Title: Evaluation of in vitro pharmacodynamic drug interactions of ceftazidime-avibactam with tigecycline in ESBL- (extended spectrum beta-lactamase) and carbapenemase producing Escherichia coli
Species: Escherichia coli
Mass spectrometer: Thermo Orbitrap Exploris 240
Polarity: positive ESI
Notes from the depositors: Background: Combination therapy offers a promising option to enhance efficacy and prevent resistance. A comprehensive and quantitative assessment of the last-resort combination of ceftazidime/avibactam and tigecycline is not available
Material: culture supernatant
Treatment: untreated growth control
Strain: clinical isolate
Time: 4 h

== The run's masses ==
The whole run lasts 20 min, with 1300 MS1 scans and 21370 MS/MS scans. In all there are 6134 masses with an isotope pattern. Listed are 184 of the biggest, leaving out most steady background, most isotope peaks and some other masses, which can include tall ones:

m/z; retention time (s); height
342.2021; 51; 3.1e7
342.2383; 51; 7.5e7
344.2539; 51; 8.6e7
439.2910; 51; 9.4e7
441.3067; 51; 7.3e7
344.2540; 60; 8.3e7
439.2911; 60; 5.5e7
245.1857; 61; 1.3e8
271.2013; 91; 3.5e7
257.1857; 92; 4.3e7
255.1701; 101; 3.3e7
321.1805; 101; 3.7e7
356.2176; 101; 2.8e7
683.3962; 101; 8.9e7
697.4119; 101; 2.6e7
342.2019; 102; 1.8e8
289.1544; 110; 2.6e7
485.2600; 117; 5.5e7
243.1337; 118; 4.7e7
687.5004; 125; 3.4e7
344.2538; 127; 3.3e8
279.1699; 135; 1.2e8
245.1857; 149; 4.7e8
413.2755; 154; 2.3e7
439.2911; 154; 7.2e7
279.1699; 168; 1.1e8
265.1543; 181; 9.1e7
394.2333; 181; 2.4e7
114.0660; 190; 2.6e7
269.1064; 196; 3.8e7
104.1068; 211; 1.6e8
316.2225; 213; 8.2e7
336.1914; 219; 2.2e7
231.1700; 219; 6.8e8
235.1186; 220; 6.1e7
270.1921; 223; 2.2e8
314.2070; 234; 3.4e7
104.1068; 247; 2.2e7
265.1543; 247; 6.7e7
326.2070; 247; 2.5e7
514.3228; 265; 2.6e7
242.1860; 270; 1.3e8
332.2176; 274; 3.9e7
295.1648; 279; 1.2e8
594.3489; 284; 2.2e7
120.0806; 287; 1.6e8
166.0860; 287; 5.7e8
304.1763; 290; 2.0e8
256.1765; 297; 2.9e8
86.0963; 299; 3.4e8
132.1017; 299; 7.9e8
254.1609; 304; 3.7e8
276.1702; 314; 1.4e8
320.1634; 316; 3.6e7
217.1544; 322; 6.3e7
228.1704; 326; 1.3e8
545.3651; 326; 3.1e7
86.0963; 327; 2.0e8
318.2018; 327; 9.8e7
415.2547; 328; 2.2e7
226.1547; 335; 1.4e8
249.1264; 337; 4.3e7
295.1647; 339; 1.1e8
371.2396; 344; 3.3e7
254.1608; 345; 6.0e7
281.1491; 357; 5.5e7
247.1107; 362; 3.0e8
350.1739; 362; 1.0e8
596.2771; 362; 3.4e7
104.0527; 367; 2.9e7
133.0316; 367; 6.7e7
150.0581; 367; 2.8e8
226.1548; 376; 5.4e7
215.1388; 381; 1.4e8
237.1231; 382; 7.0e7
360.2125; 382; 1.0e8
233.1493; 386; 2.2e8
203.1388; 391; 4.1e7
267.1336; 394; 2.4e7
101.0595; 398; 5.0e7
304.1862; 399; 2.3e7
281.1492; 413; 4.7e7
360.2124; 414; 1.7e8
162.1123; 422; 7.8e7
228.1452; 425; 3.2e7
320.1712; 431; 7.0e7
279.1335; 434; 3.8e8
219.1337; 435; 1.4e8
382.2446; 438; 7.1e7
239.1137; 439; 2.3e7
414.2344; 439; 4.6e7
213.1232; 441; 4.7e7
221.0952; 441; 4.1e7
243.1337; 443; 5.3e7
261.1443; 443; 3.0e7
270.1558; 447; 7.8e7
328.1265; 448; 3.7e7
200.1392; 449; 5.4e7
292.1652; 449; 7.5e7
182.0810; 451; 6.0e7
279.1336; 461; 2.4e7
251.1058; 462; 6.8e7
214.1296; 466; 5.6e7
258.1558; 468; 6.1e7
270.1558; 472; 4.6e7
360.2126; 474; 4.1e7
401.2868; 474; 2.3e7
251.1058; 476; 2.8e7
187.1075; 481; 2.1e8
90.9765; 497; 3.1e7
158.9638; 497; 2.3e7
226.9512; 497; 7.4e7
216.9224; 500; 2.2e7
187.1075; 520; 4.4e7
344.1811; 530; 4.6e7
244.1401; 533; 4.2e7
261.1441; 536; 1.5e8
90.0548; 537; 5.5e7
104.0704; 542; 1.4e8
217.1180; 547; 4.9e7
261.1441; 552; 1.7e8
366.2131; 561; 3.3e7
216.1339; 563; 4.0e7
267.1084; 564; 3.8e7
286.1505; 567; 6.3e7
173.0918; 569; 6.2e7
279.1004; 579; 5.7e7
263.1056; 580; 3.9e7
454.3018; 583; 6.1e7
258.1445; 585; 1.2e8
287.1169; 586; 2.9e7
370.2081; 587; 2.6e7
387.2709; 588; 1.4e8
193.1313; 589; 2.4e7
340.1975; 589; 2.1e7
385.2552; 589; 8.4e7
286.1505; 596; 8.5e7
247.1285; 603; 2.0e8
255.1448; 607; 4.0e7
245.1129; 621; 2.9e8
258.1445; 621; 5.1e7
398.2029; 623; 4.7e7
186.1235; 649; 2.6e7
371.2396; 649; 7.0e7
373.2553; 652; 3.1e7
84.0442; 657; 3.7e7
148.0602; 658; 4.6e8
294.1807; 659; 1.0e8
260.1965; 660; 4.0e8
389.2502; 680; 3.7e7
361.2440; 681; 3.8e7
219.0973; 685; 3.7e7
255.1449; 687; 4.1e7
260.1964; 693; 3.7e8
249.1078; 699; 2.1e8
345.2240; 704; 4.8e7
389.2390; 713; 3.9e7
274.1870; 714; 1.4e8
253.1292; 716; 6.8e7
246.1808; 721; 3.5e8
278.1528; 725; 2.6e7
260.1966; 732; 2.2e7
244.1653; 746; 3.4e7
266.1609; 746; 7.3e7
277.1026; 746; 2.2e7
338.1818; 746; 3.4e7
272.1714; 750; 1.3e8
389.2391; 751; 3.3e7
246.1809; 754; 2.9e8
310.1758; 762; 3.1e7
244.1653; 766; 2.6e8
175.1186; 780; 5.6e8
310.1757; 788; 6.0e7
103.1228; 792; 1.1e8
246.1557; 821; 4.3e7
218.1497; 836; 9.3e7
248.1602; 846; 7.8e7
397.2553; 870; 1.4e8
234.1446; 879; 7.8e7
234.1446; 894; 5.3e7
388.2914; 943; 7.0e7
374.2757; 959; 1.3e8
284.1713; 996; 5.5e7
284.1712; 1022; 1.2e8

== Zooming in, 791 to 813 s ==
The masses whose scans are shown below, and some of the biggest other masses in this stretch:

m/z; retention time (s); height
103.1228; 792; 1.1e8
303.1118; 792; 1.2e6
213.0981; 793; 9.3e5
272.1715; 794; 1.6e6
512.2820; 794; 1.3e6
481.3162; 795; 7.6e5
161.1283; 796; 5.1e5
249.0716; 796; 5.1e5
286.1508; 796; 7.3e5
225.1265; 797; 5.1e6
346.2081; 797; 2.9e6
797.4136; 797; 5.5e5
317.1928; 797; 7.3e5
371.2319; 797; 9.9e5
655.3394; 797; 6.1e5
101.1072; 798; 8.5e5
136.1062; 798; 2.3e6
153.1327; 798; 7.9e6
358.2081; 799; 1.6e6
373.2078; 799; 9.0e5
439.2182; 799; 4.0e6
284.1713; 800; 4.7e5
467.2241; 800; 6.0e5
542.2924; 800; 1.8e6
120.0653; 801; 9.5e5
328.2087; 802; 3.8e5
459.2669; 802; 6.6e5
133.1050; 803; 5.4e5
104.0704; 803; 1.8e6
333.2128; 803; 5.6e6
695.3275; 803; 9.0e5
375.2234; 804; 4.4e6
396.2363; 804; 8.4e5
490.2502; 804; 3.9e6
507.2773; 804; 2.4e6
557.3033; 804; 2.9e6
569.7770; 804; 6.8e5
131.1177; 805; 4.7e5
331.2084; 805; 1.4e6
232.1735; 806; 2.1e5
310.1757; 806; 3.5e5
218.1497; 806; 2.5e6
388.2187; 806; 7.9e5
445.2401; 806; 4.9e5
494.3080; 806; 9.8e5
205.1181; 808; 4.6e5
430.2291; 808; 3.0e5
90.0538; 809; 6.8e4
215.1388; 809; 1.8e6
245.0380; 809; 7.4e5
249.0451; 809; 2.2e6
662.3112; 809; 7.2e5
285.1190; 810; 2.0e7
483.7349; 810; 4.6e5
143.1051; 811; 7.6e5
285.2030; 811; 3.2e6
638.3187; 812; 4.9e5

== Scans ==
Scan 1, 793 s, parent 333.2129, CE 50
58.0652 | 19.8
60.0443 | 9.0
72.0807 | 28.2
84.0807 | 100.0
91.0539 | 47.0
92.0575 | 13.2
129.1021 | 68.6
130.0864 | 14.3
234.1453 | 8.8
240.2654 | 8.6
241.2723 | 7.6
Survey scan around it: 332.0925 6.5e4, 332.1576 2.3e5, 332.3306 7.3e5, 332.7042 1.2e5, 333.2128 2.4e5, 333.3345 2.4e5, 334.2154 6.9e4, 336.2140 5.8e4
[M+H]+ of C14H28N4O5; a weak lead is valylseryllysine, CC(C)C(N)C(=O)NC(CO)C(=O)NC(CCCCN)C(=O)O or something close to it. Class: Polypeptides. The spectrum may be mixed.
Peak formulas, by exact mass: 234.1453: C9H20N3O4+ (loss of C5H9NO) | 130.0864: C6H12NO2+ | 129.1021: C6H13N2O+ | 91.0539: C7H7+ | 84.0807: C5H10N+ | 72.0807: C4H10N+ | 60.0443: C2H6NO+ | 58.0652: C3H8N+
Structure candidates for C14H28N4O5 [M+H]+, most likely first: valylseryllysine, CC(C)C(N)C(=O)NC(CO)C(=O)NC(CCCCN)C(=O)O: 0.30 | serylvalyllysine, CC(C)C(NC(=O)C(N)CO)C(=O)NC(CCCCN)C(=O)O: 0.08 | other: 0.62

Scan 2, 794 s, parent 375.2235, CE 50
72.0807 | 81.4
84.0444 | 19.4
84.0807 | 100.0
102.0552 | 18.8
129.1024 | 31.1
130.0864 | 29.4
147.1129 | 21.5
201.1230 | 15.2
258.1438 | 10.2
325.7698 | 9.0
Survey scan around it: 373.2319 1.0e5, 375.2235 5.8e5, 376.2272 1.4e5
[M+H]+ of C16H30N4O6; a weak lead is glutamylvalyllysine, CC(C)C(NC(=O)C(N)CCC(=O)O)C(=O)NC(CCCCN)C(=O)O or something close to it.
Peak formulas, by exact mass: 258.1438: C11H20N3O4+ | 201.1230: C9H17N2O3+ | 147.1129: C6H15N2O2+ | 130.0864: C6H12NO2+ | 129.1024: C6H13N2O+ | 102.0552: C4H8NO2+ | 84.0807: C5H10N+ | 84.0444: C4H6NO+ | 72.0807: C4H10N+
Structure candidates for C16H30N4O6 [M+H]+, most likely first: glutamylvalyllysine, CC(C)C(NC(=O)C(N)CCC(=O)O)C(=O)NC(CCCCN)C(=O)O: 0.35 | other: 0.65

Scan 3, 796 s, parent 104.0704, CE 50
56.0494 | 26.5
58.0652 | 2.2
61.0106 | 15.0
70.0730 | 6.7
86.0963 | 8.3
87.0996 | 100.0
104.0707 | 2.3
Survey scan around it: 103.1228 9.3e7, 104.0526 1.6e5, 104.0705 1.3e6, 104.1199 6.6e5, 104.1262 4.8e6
Ion C4H10NO2+, likely [M+H]+ of C4H9NO2; structure open. Much of the strong signal is not assigned to this ion. The spectrum may be mixed.

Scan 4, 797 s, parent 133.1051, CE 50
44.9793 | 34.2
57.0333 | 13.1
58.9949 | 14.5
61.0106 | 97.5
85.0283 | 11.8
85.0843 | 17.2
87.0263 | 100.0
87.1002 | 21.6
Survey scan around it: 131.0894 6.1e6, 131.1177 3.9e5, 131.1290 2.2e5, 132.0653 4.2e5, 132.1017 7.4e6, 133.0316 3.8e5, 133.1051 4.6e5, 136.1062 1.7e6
Composition C6H14NO2+; not identified further. What was isolated is the M+1 isotope of that ion.

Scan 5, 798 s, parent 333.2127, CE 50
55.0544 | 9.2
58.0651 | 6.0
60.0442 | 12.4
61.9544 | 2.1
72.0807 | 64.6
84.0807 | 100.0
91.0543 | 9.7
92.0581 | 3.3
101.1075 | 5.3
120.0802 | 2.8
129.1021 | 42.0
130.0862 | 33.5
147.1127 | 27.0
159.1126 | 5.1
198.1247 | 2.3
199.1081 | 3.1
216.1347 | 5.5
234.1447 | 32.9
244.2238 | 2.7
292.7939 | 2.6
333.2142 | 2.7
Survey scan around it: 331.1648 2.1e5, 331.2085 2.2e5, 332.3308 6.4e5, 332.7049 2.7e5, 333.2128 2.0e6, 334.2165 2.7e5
[M+H]+ of C14H28N4O5; a weak lead is valylseryllysine, CC(C)C(N)C(=O)NC(CO)C(=O)NC(CCCCN)C(=O)O or something close to it. Class: Polypeptides.
Peak formulas, by exact mass: 333.2142: precursor | 234.1447: C9H20N3O4+ (loss of C5H9NO) | 216.1347: C9H18N3O3+ | 159.1126: C7H15N2O2+ | 147.1127: C6H15N2O2+ | 130.0862: C6H12NO2+ | 129.1021: C6H13N2O+ | 101.1075: C5H13N2+ | 91.0543: C7H7+ | 84.0807: C5H10N+ | 72.0807: C4H10N+ | 60.0442: C2H6NO+ | 58.0651: C3H8N+ | 55.0544: C4H7+

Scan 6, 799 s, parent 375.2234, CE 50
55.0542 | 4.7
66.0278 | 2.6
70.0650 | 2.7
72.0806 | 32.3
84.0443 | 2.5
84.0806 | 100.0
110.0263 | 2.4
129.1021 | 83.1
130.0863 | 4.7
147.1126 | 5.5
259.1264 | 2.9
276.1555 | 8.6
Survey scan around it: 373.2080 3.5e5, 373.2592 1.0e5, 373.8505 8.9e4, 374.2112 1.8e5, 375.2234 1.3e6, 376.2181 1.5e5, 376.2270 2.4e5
Ion C16H31N4O6+, likely [M+H]+ of C16H30N4O6; structure open.
Peak formulas, by exact mass: 276.1555: C11H22N3O5+ (loss of C5H9NO) | 147.1126: C6H15N2O2+ | 130.0863: C6H12NO2+ | 129.1021: C6H13N2O+ | 84.0806: C5H10N+ | 72.0806: C4H10N+ | 55.0542: C4H7+

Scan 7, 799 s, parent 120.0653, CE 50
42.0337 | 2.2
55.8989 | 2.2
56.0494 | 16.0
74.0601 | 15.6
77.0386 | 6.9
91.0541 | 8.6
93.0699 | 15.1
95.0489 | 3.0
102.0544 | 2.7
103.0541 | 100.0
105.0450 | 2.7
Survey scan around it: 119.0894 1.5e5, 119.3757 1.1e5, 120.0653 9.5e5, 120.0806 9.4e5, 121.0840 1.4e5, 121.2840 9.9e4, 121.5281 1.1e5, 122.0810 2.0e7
Composition C4H10NO3+; not identified further. The spectrum may be mixed.

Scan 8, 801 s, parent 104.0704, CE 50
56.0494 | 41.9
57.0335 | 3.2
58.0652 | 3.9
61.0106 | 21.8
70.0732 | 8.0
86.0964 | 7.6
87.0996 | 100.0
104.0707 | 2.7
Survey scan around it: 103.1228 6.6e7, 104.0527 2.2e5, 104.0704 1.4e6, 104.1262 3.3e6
Ion C4H10NO2+, likely [M+H]+ of C4H9NO2; structure open. Much of the strong signal is not assigned to this ion. The spectrum may be mixed.

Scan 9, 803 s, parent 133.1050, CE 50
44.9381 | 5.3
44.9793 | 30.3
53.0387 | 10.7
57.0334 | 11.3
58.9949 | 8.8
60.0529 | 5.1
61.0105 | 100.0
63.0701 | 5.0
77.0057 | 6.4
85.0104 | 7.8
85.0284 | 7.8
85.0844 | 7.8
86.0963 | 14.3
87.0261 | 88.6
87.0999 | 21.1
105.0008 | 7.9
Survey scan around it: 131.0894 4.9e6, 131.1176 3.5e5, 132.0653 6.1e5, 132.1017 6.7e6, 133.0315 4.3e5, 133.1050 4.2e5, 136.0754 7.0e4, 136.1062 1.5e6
Composition C6H14NO2+; not identified further. What was isolated is the M+1 isotope of that ion. The spectrum may be mixed.

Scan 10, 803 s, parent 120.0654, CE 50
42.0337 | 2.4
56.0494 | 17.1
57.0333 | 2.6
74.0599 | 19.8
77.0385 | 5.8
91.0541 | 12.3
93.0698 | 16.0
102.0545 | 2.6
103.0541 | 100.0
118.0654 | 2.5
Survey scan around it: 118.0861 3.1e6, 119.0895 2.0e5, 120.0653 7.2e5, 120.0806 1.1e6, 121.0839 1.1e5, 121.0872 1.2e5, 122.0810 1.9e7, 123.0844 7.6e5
Composition C4H10NO3+; not identified further. The spectrum may be mixed.

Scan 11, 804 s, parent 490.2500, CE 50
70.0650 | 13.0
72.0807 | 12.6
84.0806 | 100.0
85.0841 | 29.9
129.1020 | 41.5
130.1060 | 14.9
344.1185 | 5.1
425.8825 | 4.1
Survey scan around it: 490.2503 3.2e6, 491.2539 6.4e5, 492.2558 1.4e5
Ion formula probably C20H36N5O9+.
Peak formulas, by exact mass: 129.1020: C6H13N2O+ | 84.0806: C5H10N+ | 72.0807: C4H10N+ | 70.0650: C4H8N+

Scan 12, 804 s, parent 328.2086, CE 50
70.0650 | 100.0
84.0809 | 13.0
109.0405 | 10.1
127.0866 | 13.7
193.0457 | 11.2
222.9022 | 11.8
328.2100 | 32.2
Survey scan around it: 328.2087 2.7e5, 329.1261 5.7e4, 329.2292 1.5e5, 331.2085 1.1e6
Formula candidates: C21H30NS+, score 0.18. Low-mass fragments fit 127.0866 C6H11N2O+, 84.0809 C5H10N+, 70.0650 C4H8N+.

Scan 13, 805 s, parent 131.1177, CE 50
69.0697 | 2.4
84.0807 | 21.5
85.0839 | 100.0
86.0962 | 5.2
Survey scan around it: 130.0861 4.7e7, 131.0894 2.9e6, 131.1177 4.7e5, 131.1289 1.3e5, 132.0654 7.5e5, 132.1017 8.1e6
Ion C6H15N2O+, likely [M+H]+ of C6H14N2O; structure open. Much of the strong signal is not assigned to this ion. The spectrum may be mixed.

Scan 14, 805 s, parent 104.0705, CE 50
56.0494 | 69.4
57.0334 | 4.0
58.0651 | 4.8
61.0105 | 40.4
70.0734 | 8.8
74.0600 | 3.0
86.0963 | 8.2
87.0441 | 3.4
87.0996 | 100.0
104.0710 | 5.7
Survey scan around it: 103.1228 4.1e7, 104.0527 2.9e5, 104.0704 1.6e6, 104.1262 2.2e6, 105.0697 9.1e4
Ion C4H10NO2+, likely [M+H]+ of C4H9NO2; structure open. Much of the strong signal is not assigned to this ion. The spectrum may be mixed.

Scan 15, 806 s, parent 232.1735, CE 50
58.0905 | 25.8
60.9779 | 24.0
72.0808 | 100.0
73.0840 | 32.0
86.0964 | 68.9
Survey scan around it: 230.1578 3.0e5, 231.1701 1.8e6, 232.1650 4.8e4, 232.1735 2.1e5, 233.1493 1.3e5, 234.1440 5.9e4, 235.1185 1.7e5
[M+H]+ of C11H22N2O3; a weak lead is ValylIsoleucine, CCC(C)C(NC(=O)C(N)C(C)C)C(=O)O or something close to it. What was isolated is the M+1 isotope of that ion.

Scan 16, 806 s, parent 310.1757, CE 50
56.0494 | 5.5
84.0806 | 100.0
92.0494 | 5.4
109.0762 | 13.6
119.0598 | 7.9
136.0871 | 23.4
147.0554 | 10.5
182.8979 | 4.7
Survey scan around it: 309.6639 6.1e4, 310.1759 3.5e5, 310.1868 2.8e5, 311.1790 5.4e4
[M+H]+ of C15H23N3O4; a weak lead is H-Lys-Tyr-OH, NCCCCC(N)C(=O)NC(Cc1ccc(O)cc1)C(=O)O or something close to it.
Peak formulas, by exact mass: 147.0554: C8H7N2O+ | 136.0871: C7H10N3+ | 119.0598: C7H7N2+ | 109.0762: C6H9N2+ | 92.0494: C6H6N+ | 84.0806: C5H10N+ | 56.0494: C3H6N+

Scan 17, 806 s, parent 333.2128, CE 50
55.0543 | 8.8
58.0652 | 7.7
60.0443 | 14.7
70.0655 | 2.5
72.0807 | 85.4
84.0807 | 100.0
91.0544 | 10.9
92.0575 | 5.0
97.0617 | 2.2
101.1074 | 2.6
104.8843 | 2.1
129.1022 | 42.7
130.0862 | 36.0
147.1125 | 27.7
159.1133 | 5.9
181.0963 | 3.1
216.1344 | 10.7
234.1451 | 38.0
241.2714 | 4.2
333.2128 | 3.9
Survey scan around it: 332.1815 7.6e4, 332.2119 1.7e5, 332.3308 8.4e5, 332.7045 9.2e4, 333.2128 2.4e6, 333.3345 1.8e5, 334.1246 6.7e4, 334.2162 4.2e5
[M+H]+ of C14H28N4O5; a weak lead is valylseryllysine, CC(C)C(N)C(=O)NC(CO)C(=O)NC(CCCCN)C(=O)O or something close to it.
Peak formulas, by exact mass: 333.2128: precursor | 234.1451: C9H20N3O4+ (loss of C5H9NO) | 216.1344: C9H18N3O3+ | 159.1133: C7H15N2O2+ | 147.1125: C6H15N2O2+ | 130.0862: C6H12NO2+ | 129.1022: C6H13N2O+ | 91.0544: C7H7+ | 84.0807: C5H10N+ | 72.0807: C4H10N+ | 60.0443: C2H6NO+ | 58.0652: C3H8N+ | 55.0543: C4H7+

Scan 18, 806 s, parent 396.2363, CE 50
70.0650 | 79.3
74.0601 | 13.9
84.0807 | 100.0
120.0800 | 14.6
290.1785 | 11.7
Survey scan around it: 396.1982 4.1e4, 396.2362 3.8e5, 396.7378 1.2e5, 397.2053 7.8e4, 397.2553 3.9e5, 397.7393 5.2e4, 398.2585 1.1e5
Low-mass fragments fit 84.0807 C5H10N+, 74.0601 C3H8NO+, 70.0650 C4H8N+.

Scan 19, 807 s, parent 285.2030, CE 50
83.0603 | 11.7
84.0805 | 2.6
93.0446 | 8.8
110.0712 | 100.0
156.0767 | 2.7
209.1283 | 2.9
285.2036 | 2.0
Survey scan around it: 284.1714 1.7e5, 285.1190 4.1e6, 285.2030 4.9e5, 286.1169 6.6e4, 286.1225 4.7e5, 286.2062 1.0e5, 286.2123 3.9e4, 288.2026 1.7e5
Formula candidates: C12H25N6O2+, score 0.54. If right, neutral C12H24N6O2, [M+H]+. Under C12H25N6O2+: peaks explained: 110.0712 C5H8N3+, 93.0446 C5H5N2+, 83.0603 C4H7N2+. The spectrum may be mixed.

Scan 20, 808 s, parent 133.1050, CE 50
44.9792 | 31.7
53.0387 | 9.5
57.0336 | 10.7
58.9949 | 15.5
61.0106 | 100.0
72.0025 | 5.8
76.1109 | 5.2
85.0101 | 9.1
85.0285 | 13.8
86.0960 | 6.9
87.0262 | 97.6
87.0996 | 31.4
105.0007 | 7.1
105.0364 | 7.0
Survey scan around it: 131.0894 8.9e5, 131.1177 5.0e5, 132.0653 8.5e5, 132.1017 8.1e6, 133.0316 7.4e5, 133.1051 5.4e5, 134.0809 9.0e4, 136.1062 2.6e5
Ion formula probably C6H14NO2+. What was isolated is the M+1 isotope of that ion. The spectrum may be mixed.

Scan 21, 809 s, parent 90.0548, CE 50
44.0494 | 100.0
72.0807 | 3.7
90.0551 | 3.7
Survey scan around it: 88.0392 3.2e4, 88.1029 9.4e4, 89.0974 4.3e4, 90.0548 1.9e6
Ion C3H8NO2+, likely [M+H]+ of C3H7NO2; structure open.
Peak formulas, by exact mass: 90.0551: precursor | 44.0494: C2H6N+ (loss of CH2O2)
Structure candidates for C3H7NO2 [M+H]+, most likely first: Alanine, CC(N)C(=O)O: 0.34 | other: 0.66

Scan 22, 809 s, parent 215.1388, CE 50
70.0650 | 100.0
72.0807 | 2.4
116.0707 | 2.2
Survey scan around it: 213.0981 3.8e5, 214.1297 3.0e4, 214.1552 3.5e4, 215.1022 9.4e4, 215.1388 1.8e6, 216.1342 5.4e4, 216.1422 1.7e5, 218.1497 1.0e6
[M+H]+ of C10H18N2O3; probably H-Pro-Val-OH, CC(C)C(NC(=O)C1CCCN1)C(=O)O or a near isomer. Class: Carboxylic acids and derivatives.
Peak formulas, by exact mass: 70.0650: C4H8N+

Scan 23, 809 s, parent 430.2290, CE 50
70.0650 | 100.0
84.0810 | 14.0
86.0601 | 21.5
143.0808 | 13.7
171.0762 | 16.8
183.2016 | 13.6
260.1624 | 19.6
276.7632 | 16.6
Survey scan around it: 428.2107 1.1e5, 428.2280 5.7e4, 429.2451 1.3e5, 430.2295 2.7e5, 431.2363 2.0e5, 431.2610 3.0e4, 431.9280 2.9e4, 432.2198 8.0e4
Low-mass fragments fit 171.0762 C7H11N2O3+, 86.0601 C4H8NO+, 84.0810 C5H10N+, 70.0650 C4H8N+.

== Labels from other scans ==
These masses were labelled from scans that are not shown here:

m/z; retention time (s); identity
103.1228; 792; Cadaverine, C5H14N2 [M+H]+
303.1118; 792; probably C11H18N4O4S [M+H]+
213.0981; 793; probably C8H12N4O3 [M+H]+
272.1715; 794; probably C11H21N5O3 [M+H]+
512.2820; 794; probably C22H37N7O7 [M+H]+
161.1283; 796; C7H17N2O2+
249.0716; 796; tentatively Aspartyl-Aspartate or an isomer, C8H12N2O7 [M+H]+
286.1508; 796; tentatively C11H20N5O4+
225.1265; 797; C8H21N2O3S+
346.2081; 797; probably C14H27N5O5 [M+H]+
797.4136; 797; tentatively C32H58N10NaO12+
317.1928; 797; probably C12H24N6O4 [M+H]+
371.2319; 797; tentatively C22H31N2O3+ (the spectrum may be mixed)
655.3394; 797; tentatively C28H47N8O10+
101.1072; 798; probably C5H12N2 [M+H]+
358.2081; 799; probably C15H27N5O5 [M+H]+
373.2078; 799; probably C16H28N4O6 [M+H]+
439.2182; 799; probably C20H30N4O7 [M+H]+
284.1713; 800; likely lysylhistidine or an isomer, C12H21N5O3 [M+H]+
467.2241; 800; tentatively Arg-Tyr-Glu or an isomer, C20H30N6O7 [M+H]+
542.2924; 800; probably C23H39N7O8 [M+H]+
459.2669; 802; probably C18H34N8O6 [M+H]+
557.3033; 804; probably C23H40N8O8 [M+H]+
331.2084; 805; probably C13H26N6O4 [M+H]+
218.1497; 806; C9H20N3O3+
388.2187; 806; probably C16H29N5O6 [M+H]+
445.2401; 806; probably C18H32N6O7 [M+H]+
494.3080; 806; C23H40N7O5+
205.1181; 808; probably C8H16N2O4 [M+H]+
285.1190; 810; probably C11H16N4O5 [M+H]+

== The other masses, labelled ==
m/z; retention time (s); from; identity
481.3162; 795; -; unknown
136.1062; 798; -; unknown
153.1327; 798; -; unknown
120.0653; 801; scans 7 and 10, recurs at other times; probably C4H10NO3+ (the spectrum may be mixed) (perhaps background, or a peak's tail)
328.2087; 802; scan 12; unknown
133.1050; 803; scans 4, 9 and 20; perhaps an isotope peak of C6H14NO2+
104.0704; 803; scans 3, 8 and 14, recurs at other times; probably C4H9NO2 [M+H]+ (the spectrum may be mixed) (perhaps background, or a peak's tail)
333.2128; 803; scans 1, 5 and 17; tentatively valylseryllysine or an isomer, C14H28N4O5 [M+H]+ (the spectrum may be mixed)
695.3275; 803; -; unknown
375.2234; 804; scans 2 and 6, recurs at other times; tentatively glutamylvalyllysine or an isomer, C16H30N4O6 [M+H]+ (perhaps background, or a peak's tail)
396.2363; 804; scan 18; unknown
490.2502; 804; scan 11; tentatively C20H36N5O9+
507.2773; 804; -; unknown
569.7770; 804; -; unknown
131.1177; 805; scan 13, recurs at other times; probably C6H14N2O [M+H]+ (the spectrum may be mixed) (perhaps background, or a peak's tail)
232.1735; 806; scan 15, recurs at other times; perhaps an isotope peak of C11H23N2O3+ (perhaps background, or a peak's tail)
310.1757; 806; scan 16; tentatively H-Lys-Tyr-OH or an isomer, C15H23N3O4 [M+H]+
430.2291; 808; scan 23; unknown
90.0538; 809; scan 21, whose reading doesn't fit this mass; unknown
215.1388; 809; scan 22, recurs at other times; likely H-Pro-Val-OH or an isomer, C10H18N2O3 [M+H]+ (perhaps background, or a peak's tail)
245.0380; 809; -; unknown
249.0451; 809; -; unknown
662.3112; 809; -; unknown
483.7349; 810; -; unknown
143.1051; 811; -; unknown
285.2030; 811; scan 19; unknown
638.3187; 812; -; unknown